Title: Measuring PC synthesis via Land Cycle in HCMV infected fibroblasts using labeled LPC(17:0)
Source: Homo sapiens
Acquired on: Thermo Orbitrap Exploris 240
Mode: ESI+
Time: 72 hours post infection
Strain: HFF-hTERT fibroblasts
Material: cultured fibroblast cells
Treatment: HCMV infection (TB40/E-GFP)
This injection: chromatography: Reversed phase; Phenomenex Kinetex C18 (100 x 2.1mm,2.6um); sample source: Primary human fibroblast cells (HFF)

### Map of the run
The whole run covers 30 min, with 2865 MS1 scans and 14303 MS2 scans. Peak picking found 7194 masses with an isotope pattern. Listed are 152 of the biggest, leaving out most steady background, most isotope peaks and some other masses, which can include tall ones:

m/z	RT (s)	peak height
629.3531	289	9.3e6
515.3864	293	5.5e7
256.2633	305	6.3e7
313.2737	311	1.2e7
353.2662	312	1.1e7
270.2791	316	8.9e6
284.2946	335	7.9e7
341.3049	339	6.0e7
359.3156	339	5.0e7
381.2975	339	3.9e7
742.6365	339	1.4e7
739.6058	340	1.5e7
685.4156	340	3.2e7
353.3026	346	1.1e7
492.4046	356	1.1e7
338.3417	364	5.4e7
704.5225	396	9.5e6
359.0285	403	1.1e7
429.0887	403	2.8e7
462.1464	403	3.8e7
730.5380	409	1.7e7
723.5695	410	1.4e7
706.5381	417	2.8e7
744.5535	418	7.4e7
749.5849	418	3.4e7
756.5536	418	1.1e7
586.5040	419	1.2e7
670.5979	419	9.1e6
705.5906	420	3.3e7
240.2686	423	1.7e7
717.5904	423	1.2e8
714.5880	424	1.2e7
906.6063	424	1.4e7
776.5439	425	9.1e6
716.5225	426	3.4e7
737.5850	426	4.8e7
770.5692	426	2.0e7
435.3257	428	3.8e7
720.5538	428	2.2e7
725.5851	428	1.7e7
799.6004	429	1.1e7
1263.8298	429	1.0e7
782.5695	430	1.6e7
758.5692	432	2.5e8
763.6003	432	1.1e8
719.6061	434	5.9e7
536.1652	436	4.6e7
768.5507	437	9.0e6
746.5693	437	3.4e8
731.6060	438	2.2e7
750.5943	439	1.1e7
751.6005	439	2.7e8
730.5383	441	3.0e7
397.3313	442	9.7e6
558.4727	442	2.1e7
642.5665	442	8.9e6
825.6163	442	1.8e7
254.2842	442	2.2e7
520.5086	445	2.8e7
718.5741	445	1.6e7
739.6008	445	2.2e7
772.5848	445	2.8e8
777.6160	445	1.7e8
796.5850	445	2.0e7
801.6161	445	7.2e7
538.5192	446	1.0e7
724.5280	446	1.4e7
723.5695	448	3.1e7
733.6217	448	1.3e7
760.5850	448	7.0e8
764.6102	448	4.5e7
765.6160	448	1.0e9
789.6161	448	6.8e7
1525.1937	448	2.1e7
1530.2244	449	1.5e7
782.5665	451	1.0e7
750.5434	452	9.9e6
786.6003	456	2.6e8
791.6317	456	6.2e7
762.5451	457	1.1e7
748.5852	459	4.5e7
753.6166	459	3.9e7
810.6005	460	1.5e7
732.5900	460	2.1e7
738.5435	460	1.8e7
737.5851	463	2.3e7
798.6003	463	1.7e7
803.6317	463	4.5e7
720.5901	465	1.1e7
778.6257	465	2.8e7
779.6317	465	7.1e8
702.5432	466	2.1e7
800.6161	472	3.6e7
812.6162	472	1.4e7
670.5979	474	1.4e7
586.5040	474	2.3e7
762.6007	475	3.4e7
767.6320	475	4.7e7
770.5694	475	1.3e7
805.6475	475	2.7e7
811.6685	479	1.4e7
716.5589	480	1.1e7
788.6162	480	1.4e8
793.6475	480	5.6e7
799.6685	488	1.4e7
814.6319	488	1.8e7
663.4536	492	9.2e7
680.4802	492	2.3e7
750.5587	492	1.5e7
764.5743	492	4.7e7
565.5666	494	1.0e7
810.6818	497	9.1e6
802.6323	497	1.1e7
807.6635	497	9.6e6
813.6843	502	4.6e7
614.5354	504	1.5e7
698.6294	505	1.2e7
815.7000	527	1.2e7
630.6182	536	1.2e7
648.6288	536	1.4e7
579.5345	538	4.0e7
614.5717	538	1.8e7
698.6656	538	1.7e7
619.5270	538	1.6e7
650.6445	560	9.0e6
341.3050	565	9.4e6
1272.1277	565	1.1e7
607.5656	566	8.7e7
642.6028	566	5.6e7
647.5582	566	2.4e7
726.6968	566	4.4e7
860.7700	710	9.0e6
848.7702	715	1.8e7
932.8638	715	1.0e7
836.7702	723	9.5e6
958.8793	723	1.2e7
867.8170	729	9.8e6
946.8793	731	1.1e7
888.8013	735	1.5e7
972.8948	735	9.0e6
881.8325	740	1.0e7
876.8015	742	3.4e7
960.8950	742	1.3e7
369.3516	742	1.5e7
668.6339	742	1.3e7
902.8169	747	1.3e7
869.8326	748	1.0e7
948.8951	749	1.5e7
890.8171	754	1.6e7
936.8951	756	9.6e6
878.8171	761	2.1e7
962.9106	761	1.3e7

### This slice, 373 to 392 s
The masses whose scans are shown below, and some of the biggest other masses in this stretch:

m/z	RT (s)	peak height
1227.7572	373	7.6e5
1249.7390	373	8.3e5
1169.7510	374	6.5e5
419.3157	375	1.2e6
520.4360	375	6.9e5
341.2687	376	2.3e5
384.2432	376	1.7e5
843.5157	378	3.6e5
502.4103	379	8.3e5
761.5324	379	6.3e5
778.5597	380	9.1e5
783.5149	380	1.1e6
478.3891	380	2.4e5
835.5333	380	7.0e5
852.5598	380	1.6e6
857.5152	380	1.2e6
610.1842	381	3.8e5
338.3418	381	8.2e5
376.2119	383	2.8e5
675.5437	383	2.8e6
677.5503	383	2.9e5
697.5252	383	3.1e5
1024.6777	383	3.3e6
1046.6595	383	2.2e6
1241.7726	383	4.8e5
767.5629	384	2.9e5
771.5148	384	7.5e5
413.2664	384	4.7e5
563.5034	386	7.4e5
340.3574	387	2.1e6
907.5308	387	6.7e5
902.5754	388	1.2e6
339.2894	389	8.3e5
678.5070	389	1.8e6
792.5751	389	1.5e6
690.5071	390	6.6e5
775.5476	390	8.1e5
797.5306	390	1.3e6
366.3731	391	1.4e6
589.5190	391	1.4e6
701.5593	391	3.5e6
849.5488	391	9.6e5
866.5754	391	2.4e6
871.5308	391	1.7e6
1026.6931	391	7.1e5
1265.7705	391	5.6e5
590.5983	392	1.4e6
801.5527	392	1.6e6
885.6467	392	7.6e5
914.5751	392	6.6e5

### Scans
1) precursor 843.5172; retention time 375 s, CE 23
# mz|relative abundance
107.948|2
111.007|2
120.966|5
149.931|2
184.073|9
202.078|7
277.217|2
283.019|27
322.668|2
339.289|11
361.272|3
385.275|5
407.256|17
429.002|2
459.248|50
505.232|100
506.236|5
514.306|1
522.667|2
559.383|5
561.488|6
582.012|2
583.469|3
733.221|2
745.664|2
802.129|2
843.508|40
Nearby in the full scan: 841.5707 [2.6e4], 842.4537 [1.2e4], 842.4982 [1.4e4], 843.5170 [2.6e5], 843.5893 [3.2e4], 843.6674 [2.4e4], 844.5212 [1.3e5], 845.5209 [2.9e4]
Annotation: Ion C46H77NaO10P+, likely [M+Na]+ of C46H77O10P; structure open. Class: Glycerophospholipids.
Peaks: 283.019 = C6H13NaO9P+ | 339.289 = C21H39O3+ | 459.248 = C21H41NaO7P+ | 505.232 = C25H39NaO7P+ | 561.488 = C36H65O4+ | 843.508 = C46H77NaO10P+ precursor

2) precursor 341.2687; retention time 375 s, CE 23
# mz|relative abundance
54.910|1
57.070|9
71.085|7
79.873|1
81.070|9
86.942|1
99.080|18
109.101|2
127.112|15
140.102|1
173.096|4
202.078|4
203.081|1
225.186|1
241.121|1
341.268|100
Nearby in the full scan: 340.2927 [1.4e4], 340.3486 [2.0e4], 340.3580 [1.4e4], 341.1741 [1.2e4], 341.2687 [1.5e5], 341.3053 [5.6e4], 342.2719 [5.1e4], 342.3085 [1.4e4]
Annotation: The ion is C20H37O4+.
Peaks: 57.070 = C4H9+ | 71.085 = C5H11+ | 81.070 = C6H9+ | 99.080 = C6H11O+ | 109.101 = C8H13+ | 127.112 = C8H15O+ | 173.096 = C12H13O+ | 341.268 = C20H37O4+ precursor

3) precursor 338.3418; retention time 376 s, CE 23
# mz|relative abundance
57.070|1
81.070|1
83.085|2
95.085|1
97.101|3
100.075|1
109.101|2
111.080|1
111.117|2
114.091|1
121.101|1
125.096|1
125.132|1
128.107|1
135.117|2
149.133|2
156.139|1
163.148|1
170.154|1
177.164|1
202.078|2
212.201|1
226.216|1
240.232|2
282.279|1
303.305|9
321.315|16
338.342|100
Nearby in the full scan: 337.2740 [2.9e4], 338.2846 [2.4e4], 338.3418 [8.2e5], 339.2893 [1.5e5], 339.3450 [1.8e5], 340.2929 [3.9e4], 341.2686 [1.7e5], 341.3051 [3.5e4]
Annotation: Ion C22H44NO+, likely [M+H]+ of C22H43NO; structure open. Class: Fatty Acyls.
Peaks: 57.070 = C4H9+ | 81.070 = C6H9+ | 83.085 = C6H11+ | 95.085 = C7H11+ | 97.101 = C7H13+ | 100.075 = C5H10NO+ | 109.101 = C8H13+ | 111.080 = C7H11O+ | 111.117 = C8H15+ | 114.091 = C6H12NO+ | 121.101 = C9H13+ | 125.096 = C8H13O+ | 125.132 = C9H17+ | 128.107 = C7H14NO+ | 135.117 = C10H15+ | 149.133 = C11H17+ | 156.139 = C9H18NO+ | 163.148 = C12H19+ | 170.154 = C10H20NO+ | 177.164 = C13H21+ | 212.201 = C13H26NO+ | 226.216 = C14H28NO+ | 240.232 = C15H30NO+ (C7H14 lost) | 282.279 = C18H36NO+ (C4H8 lost) | 303.305 = C22H39+ (H2O + NH3 lost) | 321.315 = C22H41O+ (NH3 lost) | 338.342 = C22H44NO+ precursor

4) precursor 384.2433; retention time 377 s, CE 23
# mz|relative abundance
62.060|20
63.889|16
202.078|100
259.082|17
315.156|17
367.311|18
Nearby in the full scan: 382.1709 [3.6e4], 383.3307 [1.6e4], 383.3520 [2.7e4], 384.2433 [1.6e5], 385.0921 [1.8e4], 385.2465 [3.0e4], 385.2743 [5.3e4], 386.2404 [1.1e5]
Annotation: Candidate ion formulas, none certain: C19H40Cl2NO2+ 0.13.

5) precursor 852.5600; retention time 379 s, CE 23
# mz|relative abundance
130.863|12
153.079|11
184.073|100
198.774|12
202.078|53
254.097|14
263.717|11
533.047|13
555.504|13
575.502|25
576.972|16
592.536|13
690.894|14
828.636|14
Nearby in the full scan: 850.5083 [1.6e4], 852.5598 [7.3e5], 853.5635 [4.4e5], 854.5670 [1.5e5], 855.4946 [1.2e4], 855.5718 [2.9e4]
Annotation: The ion is C43H83NO13P+. Class: Glycerophospholipids. Another ion of the same compound would help confirm this.
Peaks: 153.079 = C8H11NO2+• | 184.073 = C5H15NO4P+ | 254.097 = C19H12N+ | 575.502 = C37H67O4+

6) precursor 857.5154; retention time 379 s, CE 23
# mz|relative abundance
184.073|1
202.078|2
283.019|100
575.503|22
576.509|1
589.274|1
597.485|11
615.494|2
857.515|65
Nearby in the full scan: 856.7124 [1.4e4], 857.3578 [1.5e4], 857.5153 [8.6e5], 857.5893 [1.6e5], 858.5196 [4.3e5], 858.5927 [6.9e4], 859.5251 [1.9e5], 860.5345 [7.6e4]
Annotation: Comes out with scan 5, and the two masses fit one molecule, C43H79O13P, as [M+NH4]+ there and [M+Na]+ here. The ion is then C43H79NaO13P+.
Peaks: 283.019 = C6H13NaO9P+ | 575.503 = C37H67O4+ | 857.515 = C43H79NaO13P+ precursor

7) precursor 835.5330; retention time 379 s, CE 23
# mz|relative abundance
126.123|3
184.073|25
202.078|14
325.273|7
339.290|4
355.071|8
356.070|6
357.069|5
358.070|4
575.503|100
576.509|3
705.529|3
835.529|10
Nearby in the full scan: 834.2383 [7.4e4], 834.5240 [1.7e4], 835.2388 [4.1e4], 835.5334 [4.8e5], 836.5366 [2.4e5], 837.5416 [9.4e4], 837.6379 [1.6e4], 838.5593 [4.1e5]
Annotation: Appears at about the same time as scan 6, and together they fit one molecule, C43H79O13P, as [M+Na]+ there and [M+H]+ here. That would make the ion C43H80O13P+.
Peaks: 202.078 = C16H10+• | 325.273 = C20H37O3+ | 575.503 = C37H67O4+ | 835.529 = C43H80O13P+ precursor

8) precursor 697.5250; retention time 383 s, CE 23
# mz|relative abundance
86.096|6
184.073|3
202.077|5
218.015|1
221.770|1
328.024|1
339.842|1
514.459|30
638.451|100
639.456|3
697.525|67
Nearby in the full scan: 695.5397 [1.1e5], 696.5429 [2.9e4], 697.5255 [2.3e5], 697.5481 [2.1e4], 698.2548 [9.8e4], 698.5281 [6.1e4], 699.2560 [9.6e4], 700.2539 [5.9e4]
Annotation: Lipid SM 32:1;O2 (C37H75N2O6P, [M+Na]+); chains and positions are not fixed.
Peaks: 86.096 = C5H12N+ | 514.459 = C32H61NNaO2+ | 638.451 = C34H66NNaO6P+ (C3H9N lost) | 697.525 = C37H75N2NaO6P+ precursor

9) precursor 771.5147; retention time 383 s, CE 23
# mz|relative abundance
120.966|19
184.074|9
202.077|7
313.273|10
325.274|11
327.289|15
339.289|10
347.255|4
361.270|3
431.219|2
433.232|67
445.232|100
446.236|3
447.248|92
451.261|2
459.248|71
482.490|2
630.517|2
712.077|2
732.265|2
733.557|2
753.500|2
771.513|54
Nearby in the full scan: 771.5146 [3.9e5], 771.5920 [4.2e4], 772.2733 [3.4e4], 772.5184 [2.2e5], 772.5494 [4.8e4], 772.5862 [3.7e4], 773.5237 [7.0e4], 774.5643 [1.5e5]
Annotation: Ion formula probably C40H77NaO10P+.
Peaks: 313.273 = C19H37O3+ | 325.274 = C20H37O3+ | 327.289 = C20H39O3+ | 339.289 = C21H39O3+ | 433.232 = C19H39NaO7P+ | 445.232 = C20H39NaO7P+ | 447.248 = C20H41NaO7P+ | 459.248 = C21H41NaO7P+ | 771.513 = C40H77NaO10P+ precursor

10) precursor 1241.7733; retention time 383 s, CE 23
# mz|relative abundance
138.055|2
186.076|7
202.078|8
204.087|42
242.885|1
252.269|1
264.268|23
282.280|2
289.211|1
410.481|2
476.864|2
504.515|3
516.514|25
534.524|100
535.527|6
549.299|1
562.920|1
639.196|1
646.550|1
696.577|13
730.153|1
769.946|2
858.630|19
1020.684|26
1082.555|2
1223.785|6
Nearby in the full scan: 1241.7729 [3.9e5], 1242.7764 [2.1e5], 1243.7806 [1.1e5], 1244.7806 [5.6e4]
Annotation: The ion is C61H113N2O23+. Class: Sphingolipids.
Peaks: 186.076 = C8H12NO4+ | 204.087 = C8H14NO5+ | 264.268 = C18H34N+ | 516.514 = C35H66NO+ | 858.630 = C47H88NO12+ | 1020.684 = C53H98NO17+

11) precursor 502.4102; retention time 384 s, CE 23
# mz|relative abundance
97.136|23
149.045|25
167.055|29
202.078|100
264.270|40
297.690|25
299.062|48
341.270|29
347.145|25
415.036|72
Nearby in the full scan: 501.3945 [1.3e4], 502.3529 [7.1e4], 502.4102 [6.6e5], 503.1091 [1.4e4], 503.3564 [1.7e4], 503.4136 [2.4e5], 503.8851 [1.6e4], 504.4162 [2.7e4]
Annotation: Likely siloxane background ion.

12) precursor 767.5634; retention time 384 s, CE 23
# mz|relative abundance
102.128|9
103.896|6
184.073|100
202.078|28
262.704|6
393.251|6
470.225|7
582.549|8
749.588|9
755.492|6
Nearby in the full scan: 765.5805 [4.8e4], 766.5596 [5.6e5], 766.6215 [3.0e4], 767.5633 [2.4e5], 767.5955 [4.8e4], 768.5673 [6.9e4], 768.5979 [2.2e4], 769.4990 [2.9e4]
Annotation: Ion formula probably C40H81NO10P+. What was isolated is the M+1 isotope of that ion.

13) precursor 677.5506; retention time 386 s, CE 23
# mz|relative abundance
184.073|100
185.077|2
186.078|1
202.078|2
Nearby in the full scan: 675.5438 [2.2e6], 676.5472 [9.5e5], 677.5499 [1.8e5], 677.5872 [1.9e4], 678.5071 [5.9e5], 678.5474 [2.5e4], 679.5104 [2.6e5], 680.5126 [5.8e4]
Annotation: Probably SM 32:1;O2, C37H75N2O6P, as [M+H]+. What was isolated is the M+2 isotope of that ion.

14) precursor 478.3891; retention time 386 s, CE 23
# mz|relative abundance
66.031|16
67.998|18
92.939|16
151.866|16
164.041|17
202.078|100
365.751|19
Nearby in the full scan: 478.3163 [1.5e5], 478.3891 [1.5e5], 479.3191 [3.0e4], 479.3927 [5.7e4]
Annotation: Ion formula probably C29H52NO4+. This scan alone may not settle the call.

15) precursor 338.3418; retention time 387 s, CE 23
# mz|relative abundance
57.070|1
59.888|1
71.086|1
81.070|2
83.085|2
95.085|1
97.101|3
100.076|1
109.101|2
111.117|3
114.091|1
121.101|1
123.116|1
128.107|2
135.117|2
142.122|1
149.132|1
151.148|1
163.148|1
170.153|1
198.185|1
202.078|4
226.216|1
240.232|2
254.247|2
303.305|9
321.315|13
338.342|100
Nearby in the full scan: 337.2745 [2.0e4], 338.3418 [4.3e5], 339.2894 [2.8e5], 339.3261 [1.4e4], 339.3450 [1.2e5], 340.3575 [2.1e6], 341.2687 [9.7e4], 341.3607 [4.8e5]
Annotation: Ion C22H44NO+, likely [M+H]+ of C22H43NO; structure open. Class: Fatty Acyls.
Peaks: 57.070 = C4H9+ | 71.086 = C5H11+ | 81.070 = C6H9+ | 83.085 = C6H11+ | 95.085 = C7H11+ | 97.101 = C7H13+ | 100.076 = C5H10NO+ | 109.101 = C8H13+ | 111.117 = C8H15+ | 114.091 = C6H12NO+ | 121.101 = C9H13+ | 123.116 = C9H15+ | 128.107 = C7H14NO+ | 135.117 = C10H15+ | 142.122 = C8H16NO+ | 149.132 = C11H17+ | 151.148 = C11H19+ | 163.148 = C12H19+ | 170.153 = C10H20NO+ | 198.185 = C12H24NO+ | 226.216 = C14H28NO+ | 240.232 = C15H30NO+ (C7H14 lost) | 254.247 = C16H32NO+ (C6H12 lost) | 303.305 = C22H39+ (H2O + NH3 lost) | 321.315 = C22H41O+ (NH3 lost) | 338.342 = C22H44NO+ precursor

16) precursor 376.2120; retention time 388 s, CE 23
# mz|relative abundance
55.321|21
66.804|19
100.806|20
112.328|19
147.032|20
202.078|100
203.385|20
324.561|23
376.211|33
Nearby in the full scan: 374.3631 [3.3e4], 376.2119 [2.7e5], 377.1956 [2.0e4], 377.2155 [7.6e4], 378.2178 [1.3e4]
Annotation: Ion formula probably C21H30NO5+. Another ion of the same compound would help confirm this.

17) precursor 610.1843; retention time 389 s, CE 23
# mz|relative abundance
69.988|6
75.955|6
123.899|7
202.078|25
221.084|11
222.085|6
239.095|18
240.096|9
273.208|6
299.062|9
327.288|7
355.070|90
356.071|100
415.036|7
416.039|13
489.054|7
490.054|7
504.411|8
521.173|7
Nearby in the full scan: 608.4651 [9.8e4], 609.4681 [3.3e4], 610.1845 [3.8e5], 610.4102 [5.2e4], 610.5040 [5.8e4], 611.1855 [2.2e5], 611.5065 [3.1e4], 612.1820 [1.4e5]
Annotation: Likely siloxane background ion.

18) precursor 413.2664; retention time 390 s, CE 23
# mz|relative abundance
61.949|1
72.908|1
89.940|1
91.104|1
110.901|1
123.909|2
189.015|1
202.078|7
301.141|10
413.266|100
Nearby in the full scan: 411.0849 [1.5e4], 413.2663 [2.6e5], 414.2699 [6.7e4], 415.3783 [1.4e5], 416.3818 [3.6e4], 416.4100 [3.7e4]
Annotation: [M+Na]+ of C24H38O4; a weak lead is Dioctyl Phthalate, CCCCCCCCOC(=O)c1ccccc1C(=O)OCCCCCCCC or something close to it.

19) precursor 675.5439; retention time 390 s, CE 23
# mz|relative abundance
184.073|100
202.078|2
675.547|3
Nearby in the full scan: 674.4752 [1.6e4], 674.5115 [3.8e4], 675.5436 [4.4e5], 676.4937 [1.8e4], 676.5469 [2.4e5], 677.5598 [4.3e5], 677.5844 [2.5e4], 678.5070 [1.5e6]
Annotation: Comes out with scan 8, and the two masses fit one molecule, C37H75N2O6P, as [M+Na]+ there and [M+H]+ here. So this ion is probably C37H76N2O6P+.
Peaks: 184.073 = C5H15NO4P+ | 675.547 = C37H76N2O6P+ precursor

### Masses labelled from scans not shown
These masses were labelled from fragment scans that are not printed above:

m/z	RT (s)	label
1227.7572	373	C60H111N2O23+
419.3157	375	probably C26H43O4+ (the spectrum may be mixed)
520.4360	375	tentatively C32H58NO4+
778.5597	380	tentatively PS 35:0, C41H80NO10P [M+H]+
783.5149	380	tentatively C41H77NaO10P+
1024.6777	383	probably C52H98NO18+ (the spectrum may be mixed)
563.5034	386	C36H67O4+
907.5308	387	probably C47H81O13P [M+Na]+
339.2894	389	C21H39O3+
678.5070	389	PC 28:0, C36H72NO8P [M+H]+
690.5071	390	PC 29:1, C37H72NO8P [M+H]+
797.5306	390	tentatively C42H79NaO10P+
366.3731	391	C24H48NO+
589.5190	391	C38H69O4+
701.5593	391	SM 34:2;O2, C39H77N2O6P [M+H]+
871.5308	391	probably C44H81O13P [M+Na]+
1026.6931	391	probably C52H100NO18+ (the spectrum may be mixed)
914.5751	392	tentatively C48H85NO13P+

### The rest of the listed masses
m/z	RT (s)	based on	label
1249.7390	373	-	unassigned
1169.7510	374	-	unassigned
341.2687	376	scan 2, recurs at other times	C20H37O4+ (perhaps background, or a peak's tail)
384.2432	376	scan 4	unassigned
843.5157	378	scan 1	probably C46H77O10P [M+Na]+
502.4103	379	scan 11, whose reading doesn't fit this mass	unassigned
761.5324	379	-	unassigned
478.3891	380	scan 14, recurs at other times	tentatively C29H52NO4+ (perhaps background, or a peak's tail)
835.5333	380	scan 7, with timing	probably [M+H]+ of the molecule that gives 857.5152 (C43H79O13P)
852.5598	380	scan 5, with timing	probably [M+NH4]+ of the molecule that gives 857.5152 (C43H79O13P)
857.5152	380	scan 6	probably C43H79O13P [M+Na]+
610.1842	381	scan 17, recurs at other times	probably a siloxane background ion (perhaps background, or a peak's tail)
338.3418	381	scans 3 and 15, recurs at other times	probably C22H43NO [M+H]+ (perhaps background, or a peak's tail)
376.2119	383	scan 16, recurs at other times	tentatively C21H30NO5+ (perhaps background, or a peak's tail)
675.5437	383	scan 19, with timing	probably [M+H]+ of the molecule that gives 697.5252 (SM 32:1;O2)
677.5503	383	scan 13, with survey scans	probably an isotope peak of 675.5437
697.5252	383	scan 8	SM 32:1;O2, C37H75N2O6P [M+Na]+
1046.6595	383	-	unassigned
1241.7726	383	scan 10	C61H113N2O23+
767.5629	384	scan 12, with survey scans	probably an isotope peak of 766.5594
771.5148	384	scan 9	tentatively C40H77NaO10P+
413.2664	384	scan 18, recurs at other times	tentatively Dioctyl Phthalate or an isomer, C24H38O4 [M+Na]+, usually a lab contaminant (perhaps background, or a peak's tail)
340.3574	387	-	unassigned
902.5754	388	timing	probably [M+NH4]+ of the molecule that gives 907.5308 (C47H81O13P)
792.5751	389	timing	probably [M+NH4]+ of the molecule that gives 797.5306 (tentatively C42H79O10P)
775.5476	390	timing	probably [M+H]+ of the molecule that gives 797.5306 (tentatively C42H79O10P)
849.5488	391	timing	probably [M+H]+ of the molecule that gives 871.5308 (C44H81O13P)
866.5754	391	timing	probably [M+NH4]+ of the molecule that gives 871.5308 (C44H81O13P)
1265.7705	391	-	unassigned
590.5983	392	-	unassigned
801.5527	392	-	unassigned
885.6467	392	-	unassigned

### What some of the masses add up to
- At 380 s, 3 masses probably come from one molecule, C43H79O13P: 857.5152 [M+Na]+, 835.5333 [M+H]+ and 852.5598 [M+NH4]+.
- At 383 s, 2 masses probably come from one molecule, SM 32:1;O2 (C37H75N2O6P): 697.5252 [M+Na]+ and 675.5437 [M+H]+.
- At 387 s, 2 masses probably come from one molecule, C47H81O13P: 907.5308 [M+Na]+ and 902.5754 [M+NH4]+.
- At 390 s, 3 masses probably come from one molecule, C42H79O10P: 797.5306 [M+Na]+, 775.5476 [M+H]+ and 792.5751 [M+NH4]+.
- At 391 s, 3 masses probably come from one molecule, C44H81O13P: 871.5308 [M+Na]+, 849.5488 [M+H]+ and 866.5754 [M+NH4]+.